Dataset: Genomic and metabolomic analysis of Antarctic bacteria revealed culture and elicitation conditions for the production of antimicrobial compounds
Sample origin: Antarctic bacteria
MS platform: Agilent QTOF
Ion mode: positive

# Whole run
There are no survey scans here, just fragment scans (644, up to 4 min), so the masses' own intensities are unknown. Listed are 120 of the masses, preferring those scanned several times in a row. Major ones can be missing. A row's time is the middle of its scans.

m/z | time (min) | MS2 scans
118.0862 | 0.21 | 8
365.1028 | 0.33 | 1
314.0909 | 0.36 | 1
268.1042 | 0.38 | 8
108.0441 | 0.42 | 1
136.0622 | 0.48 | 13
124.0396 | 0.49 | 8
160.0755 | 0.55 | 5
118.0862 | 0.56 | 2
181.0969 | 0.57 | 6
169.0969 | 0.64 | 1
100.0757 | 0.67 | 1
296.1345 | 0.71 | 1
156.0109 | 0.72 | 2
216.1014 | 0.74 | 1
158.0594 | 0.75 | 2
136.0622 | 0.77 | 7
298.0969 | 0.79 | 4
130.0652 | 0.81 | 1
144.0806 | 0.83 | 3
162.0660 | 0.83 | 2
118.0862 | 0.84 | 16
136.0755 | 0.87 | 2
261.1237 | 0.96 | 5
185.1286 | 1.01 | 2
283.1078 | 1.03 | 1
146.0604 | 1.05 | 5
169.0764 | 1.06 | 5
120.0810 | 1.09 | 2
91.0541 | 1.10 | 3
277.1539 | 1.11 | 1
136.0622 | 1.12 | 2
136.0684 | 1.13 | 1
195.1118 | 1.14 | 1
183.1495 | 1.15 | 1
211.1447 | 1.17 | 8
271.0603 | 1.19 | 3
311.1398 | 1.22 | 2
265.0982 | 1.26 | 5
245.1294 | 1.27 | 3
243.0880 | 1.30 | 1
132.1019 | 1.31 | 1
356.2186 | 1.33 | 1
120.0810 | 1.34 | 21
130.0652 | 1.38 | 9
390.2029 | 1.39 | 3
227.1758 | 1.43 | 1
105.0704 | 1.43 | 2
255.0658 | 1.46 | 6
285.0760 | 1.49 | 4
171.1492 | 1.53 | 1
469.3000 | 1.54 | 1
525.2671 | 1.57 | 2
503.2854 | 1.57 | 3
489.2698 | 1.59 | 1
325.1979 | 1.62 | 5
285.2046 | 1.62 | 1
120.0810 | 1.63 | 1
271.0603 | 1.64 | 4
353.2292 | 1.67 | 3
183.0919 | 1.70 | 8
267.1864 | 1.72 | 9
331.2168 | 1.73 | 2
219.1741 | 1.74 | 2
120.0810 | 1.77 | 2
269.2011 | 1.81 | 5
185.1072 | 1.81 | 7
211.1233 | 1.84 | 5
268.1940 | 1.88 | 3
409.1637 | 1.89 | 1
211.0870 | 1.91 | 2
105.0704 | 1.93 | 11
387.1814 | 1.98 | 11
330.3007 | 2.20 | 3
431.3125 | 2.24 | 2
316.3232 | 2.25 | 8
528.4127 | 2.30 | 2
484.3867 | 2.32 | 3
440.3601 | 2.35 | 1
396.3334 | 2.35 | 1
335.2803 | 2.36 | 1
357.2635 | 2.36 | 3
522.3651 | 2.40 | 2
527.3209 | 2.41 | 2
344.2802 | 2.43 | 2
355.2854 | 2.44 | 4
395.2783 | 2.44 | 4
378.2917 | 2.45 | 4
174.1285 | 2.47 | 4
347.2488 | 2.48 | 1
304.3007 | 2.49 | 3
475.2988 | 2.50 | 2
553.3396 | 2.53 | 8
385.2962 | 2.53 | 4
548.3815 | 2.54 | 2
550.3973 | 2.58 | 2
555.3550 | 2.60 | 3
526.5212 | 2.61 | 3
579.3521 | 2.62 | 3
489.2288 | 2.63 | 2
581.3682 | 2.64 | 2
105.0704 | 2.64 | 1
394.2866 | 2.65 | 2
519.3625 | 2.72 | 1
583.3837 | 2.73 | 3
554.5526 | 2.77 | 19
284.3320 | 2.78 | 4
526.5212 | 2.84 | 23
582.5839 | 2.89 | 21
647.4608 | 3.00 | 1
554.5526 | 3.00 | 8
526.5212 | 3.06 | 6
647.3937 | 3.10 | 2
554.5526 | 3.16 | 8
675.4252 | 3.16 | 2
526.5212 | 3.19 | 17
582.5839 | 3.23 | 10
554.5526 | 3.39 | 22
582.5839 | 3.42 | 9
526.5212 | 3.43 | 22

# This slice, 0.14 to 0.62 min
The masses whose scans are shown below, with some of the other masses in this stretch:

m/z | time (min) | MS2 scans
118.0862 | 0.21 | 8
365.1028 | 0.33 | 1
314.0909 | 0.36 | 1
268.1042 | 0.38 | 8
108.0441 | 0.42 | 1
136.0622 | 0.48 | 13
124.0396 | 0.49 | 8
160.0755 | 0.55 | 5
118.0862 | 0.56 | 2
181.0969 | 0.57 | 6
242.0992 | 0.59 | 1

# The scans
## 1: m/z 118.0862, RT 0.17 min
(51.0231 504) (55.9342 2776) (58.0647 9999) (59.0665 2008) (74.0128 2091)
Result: Composition C5H12NO2+; not identified further.
Peak formulas, by exact mass: 58.0647: C3H8N+ (C2H4O2 lost); 51.0231: C4H3+

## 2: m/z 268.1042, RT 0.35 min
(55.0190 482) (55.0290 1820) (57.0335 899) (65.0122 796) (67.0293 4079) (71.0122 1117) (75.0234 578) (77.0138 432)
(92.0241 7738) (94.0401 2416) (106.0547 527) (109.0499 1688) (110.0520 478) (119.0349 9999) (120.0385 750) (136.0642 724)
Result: C10H13N5O4, [M+H]+: Adenosine or an isomer (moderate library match). Nc1ncnc2c1ncn2C1OC(CO)C(O)C1O.
Peak formulas, by exact mass: 92.0241: C4H2N3+; 71.0122: C3H3O2+; 67.0293: C3H3N2+; 65.0122: C3HN2+; 55.0290: C2H3N2+

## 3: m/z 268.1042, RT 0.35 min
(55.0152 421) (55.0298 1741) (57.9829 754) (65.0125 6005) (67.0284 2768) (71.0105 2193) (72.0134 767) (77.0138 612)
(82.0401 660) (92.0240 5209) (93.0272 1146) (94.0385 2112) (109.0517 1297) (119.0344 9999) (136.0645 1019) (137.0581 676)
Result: C10H13N5O4, [M+H]+: Adenosine or an isomer (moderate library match). c1nc2c(N)ncnc2n1C1OC(CO)C(O)C1O.
Peak formulas, by exact mass: 92.0240: C4H2N3+; 67.0284: C3H3N2+; 65.0125: C3HN2+; 55.0298: C2H3N2+

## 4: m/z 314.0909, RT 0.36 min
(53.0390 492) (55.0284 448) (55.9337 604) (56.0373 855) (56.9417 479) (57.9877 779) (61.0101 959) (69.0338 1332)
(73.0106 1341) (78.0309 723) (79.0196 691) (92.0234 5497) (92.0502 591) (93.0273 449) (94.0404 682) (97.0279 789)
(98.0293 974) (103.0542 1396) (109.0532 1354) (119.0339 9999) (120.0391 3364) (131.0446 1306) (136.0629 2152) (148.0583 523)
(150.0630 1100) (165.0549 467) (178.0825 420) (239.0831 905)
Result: Ion C11H16N5O4S+, likely [M+H]+ of C11H15N5O4S; structure open. A better scan would help confirm this.
Chance of each structure for C11H15N5O4S [M+H]+: 5'-Deoxy-5'-(methylsulfinyl)adenosine, C[S+]([O-])CC1OC(n2cnc3c(N)ncnc32)C(O)C1O (0.19); something else (0.81)
Peak formulas, by exact mass: 178.0825: C5H12N3O4+; 131.0446: C4H7N2O3+; 103.0542: C8H7+; 97.0279: C5H5O2+; 94.0404: C4H4N3+; 92.0502: C6H6N+; 92.0234: C4H2N3+; 73.0106: C3H5S+; 69.0338: C4H5O+; 61.0101: C2H5S+; 55.0284: C2H3N2+; 53.0390: C4H5+

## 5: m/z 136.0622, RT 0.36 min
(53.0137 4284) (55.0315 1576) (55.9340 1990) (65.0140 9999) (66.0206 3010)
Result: Composition C5H6N5+; not identified further. Possibly formed in the source.
Peak formulas, by exact mass: 65.0140: C3HN2+ (C2H5N3 lost); 53.0137: C2HN2+ (C3H5N3 lost)

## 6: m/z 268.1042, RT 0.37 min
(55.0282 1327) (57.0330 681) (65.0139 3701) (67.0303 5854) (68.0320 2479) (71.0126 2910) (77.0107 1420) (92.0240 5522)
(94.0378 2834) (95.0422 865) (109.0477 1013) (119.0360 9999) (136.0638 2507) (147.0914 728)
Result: [M+H]+ of C10H13N5O4. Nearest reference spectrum Adenosine, OCC1OC(n2cnc3c(N)ncnc32)C(O)C1O; the fit is partial, so an isomer is as likely.
Peak formulas, by exact mass: 92.0240: C4H2N3+; 71.0126: C3H3O2+; 67.0303: C3H3N2+; 65.0139: C3HN2+; 55.0282: C2H3N2+

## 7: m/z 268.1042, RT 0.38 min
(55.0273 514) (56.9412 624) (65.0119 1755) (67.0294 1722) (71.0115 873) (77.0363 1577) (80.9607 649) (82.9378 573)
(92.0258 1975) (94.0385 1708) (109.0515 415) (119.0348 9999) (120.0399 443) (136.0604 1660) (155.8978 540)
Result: [M+H]+ of C10H13N5O4. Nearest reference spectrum Adenosine, Nc1ncnc2c1ncn2C1OC(CO)C(O)C1O; the fit is partial, so an isomer is as likely.
Peak formulas, by exact mass: 71.0115: C3H3O2+; 67.0294: C3H3N2+; 65.0119: C3HN2+; 55.0273: C2H3N2+

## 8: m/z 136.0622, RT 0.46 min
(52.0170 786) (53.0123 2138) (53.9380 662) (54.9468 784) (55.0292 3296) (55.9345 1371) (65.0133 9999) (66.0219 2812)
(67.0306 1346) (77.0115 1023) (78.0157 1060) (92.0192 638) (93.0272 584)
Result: Composition C5H6N5+; not identified further. Possibly formed in the source.
Peak formulas, by exact mass: 65.0133: C3HN2+ (C2H5N3 lost); 55.0292: C2H3N2+ (C3H3N3 lost); 53.0123: C2HN2+ (C3H5N3 lost); 52.0170: C3H2N+ (C2H4N4 lost)

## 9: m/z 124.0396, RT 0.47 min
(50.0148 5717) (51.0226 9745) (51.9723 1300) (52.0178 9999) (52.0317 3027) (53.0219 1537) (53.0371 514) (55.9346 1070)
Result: Putatively nicotinic acid (C6H5NO2, [M+H]+): O=C(O)c1cccnc1.
Peak formulas, by exact mass: 52.0178: C3H2N+ (C3H4O2 lost); 51.0226: C4H3+ (C2H3NO2 lost)

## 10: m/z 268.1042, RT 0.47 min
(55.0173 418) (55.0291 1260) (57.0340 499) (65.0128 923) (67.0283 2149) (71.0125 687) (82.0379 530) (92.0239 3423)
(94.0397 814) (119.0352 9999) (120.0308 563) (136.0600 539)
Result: [M+H]+ of C10H13N5O4. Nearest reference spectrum Adenosine, Nc1ncnc2c1ncn2C1OC(CO)C(O)C1O; the fit is partial, so an isomer is as likely.
Peak formulas, by exact mass: 119.0352: C5H3N4+; 92.0239: C4H2N3+; 71.0125: C3H3O2+; 67.0283: C3H3N2+; 65.0128: C3HN2+; 55.0291: C2H3N2+

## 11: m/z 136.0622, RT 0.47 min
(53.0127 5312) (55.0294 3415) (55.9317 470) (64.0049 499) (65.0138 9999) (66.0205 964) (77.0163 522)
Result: Composition C5H6N5+; not identified further. Possibly formed in the source.
Peak formulas, by exact mass: 65.0138: C3HN2+ (C2H5N3 lost); 55.0294: C2H3N2+ (C3H3N3 lost); 53.0127: C2HN2+ (C3H5N3 lost)

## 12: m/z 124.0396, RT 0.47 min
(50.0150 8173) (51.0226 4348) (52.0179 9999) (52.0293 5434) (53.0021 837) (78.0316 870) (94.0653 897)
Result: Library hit: nicotinic acid; C6H5NO2; [M+H]+; O=C(O)c1cccnc1.
Peak formulas, by exact mass: 52.0179: C3H2N+ (C3H4O2 lost); 51.0226: C4H3+ (C2H3NO2 lost)

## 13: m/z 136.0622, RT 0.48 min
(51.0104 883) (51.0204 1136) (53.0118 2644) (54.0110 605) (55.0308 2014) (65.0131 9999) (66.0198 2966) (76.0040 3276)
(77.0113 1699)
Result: Composition C5H6N5+; not identified further. Possibly formed in the source.
Peak formulas, by exact mass: 65.0131: C3HN2+ (C2H5N3 lost); 53.0118: C2HN2+ (C3H5N3 lost)

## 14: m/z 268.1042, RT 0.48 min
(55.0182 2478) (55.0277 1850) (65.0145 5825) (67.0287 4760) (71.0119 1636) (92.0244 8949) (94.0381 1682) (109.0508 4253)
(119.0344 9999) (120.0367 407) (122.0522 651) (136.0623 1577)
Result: C10H13N5O4, [M+H]+: Adenosine or an isomer (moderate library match). Nc1ncnc2c1ncn2C1OC(CO)C(O)C1O.
Peak formulas, by exact mass: 92.0244: C4H2N3+; 71.0119: C3H3O2+; 67.0287: C3H3N2+; 65.0145: C3HN2+; 55.0277: C2H3N2+

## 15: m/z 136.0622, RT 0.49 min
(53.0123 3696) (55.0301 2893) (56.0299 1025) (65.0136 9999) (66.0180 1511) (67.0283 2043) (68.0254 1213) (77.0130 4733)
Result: Composition C5H6N5+; not identified further. Possibly formed in the source.
Peak formulas, by exact mass: 77.0130: C4HN2+ (CH5N3 lost); 67.0283: C3H3N2+ (C2H3N3 lost); 65.0136: C3HN2+ (C2H5N3 lost); 55.0301: C2H3N2+ (C3H3N3 lost); 53.0123: C2HN2+ (C3H5N3 lost)

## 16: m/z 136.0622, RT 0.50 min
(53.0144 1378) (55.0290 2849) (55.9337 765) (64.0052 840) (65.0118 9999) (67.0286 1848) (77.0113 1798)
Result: C5H5N5, [M+H]+: Adenine or an isomer (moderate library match). Nc1ncnc2[nH]cnc12.
Peak formulas, by exact mass: 67.0286: C3H3N2+ (C2H3N3 lost); 65.0118: C3HN2+ (C2H5N3 lost); 55.0290: C2H3N2+ (C3H3N3 lost); 53.0144: C2HN2+ (C3H5N3 lost)

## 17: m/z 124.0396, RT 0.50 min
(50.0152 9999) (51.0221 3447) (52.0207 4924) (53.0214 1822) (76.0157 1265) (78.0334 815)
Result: Composition C6H6NO2+; not identified further.
Peak formulas, by exact mass: 78.0334: C5H4N+ (CH2O2 lost); 51.0221: C4H3+ (C2H3NO2 lost)

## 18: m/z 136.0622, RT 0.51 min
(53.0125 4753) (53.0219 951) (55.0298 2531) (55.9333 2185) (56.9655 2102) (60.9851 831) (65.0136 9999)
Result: Composition C5H6N5+; not identified further. Possibly formed in the source.
Peak formulas, by exact mass: 65.0136: C3HN2+ (C2H5N3 lost); 55.0298: C2H3N2+ (C3H3N3 lost); 53.0125: C2HN2+ (C3H5N3 lost)

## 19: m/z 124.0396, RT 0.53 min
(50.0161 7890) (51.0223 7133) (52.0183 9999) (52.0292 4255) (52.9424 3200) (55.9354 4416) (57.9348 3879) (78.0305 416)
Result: Ion C6H6NO2+, likely [M+H]+ of C6H5NO2; structure open.
Chance of each structure for C6H5NO2 [M+H]+: Picolinic acid, O=C(O)c1ccccn1 (0.21); nicotinic acid, O=C(O)c1cccnc1 (0.20); Isonicotinic acid, O=C(O)c1ccncc1 (0.08); Nitrobenzene, O=[N+]([O-])c1ccccc1 (0.04); something else (0.47)
Peak formulas, by exact mass: 52.0183: C3H2N+ (C3H4O2 lost); 51.0223: C4H3+ (C2H3NO2 lost)

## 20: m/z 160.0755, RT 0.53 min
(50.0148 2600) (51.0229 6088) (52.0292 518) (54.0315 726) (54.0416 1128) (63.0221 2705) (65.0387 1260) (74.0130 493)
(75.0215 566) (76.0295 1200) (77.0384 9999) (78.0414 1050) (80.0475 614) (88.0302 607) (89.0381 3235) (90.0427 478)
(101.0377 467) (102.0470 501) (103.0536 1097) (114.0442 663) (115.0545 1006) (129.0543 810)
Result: Composition C10H10NO+; not identified further.
Peak formulas, by exact mass: 115.0545: C9H7+ (CH3NO lost); 103.0536: C8H7+ (C2H3NO lost); 101.0377: C8H5+ (C2H5NO lost); 89.0381: C7H5+ (C3H5NO lost); 77.0384: C6H5+ (C4H5NO lost); 65.0387: C5H5+ (C5H5NO lost); 63.0221: C5H3+ (C5H7NO lost); 51.0229: C4H3+

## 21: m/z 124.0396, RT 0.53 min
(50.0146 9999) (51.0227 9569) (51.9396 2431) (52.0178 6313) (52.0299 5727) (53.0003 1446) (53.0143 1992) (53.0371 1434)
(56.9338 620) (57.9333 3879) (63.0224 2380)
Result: [M+H]+ of C6H5NO2. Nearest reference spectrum nicotinic acid, O=C(O)c1cccnc1; the fit is partial, so an isomer is as likely.
Peak formulas, by exact mass: 53.0371: C4H5+ (C2HNO2 lost); 52.0178: C3H2N+ (C3H4O2 lost); 51.0227: C4H3+ (C2H3NO2 lost)

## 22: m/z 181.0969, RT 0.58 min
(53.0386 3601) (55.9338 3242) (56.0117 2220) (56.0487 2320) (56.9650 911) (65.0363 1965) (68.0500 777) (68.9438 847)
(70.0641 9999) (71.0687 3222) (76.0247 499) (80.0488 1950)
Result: Composition C9H13N2O2+; not identified further.
Peak formulas, by exact mass: 80.0488: C5H6N+; 70.0641: C4H8N+; 68.0500: C4H6N+; 56.0487: C3H6N+; 56.0117: C2H2NO+; 53.0386: C4H5+

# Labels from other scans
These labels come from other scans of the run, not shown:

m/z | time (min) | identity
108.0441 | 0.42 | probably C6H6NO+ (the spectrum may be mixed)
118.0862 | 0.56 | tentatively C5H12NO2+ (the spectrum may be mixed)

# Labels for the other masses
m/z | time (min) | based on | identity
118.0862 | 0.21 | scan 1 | C5H12NO2+
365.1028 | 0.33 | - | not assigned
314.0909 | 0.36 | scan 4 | probably C11H15N5O4S [M+H]+
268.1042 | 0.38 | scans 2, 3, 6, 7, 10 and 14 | tentatively Adenosine or an isomer, C10H13N5O4 [M+H]+
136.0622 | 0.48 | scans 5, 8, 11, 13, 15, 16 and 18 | tentatively Adenine or an isomer, C5H5N5 [M+H]+
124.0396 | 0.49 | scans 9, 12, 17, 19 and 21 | putatively nicotinic acid, C6H5NO2 [M+H]+
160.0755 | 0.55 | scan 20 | C10H10NO+
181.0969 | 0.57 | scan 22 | C9H13N2O2+
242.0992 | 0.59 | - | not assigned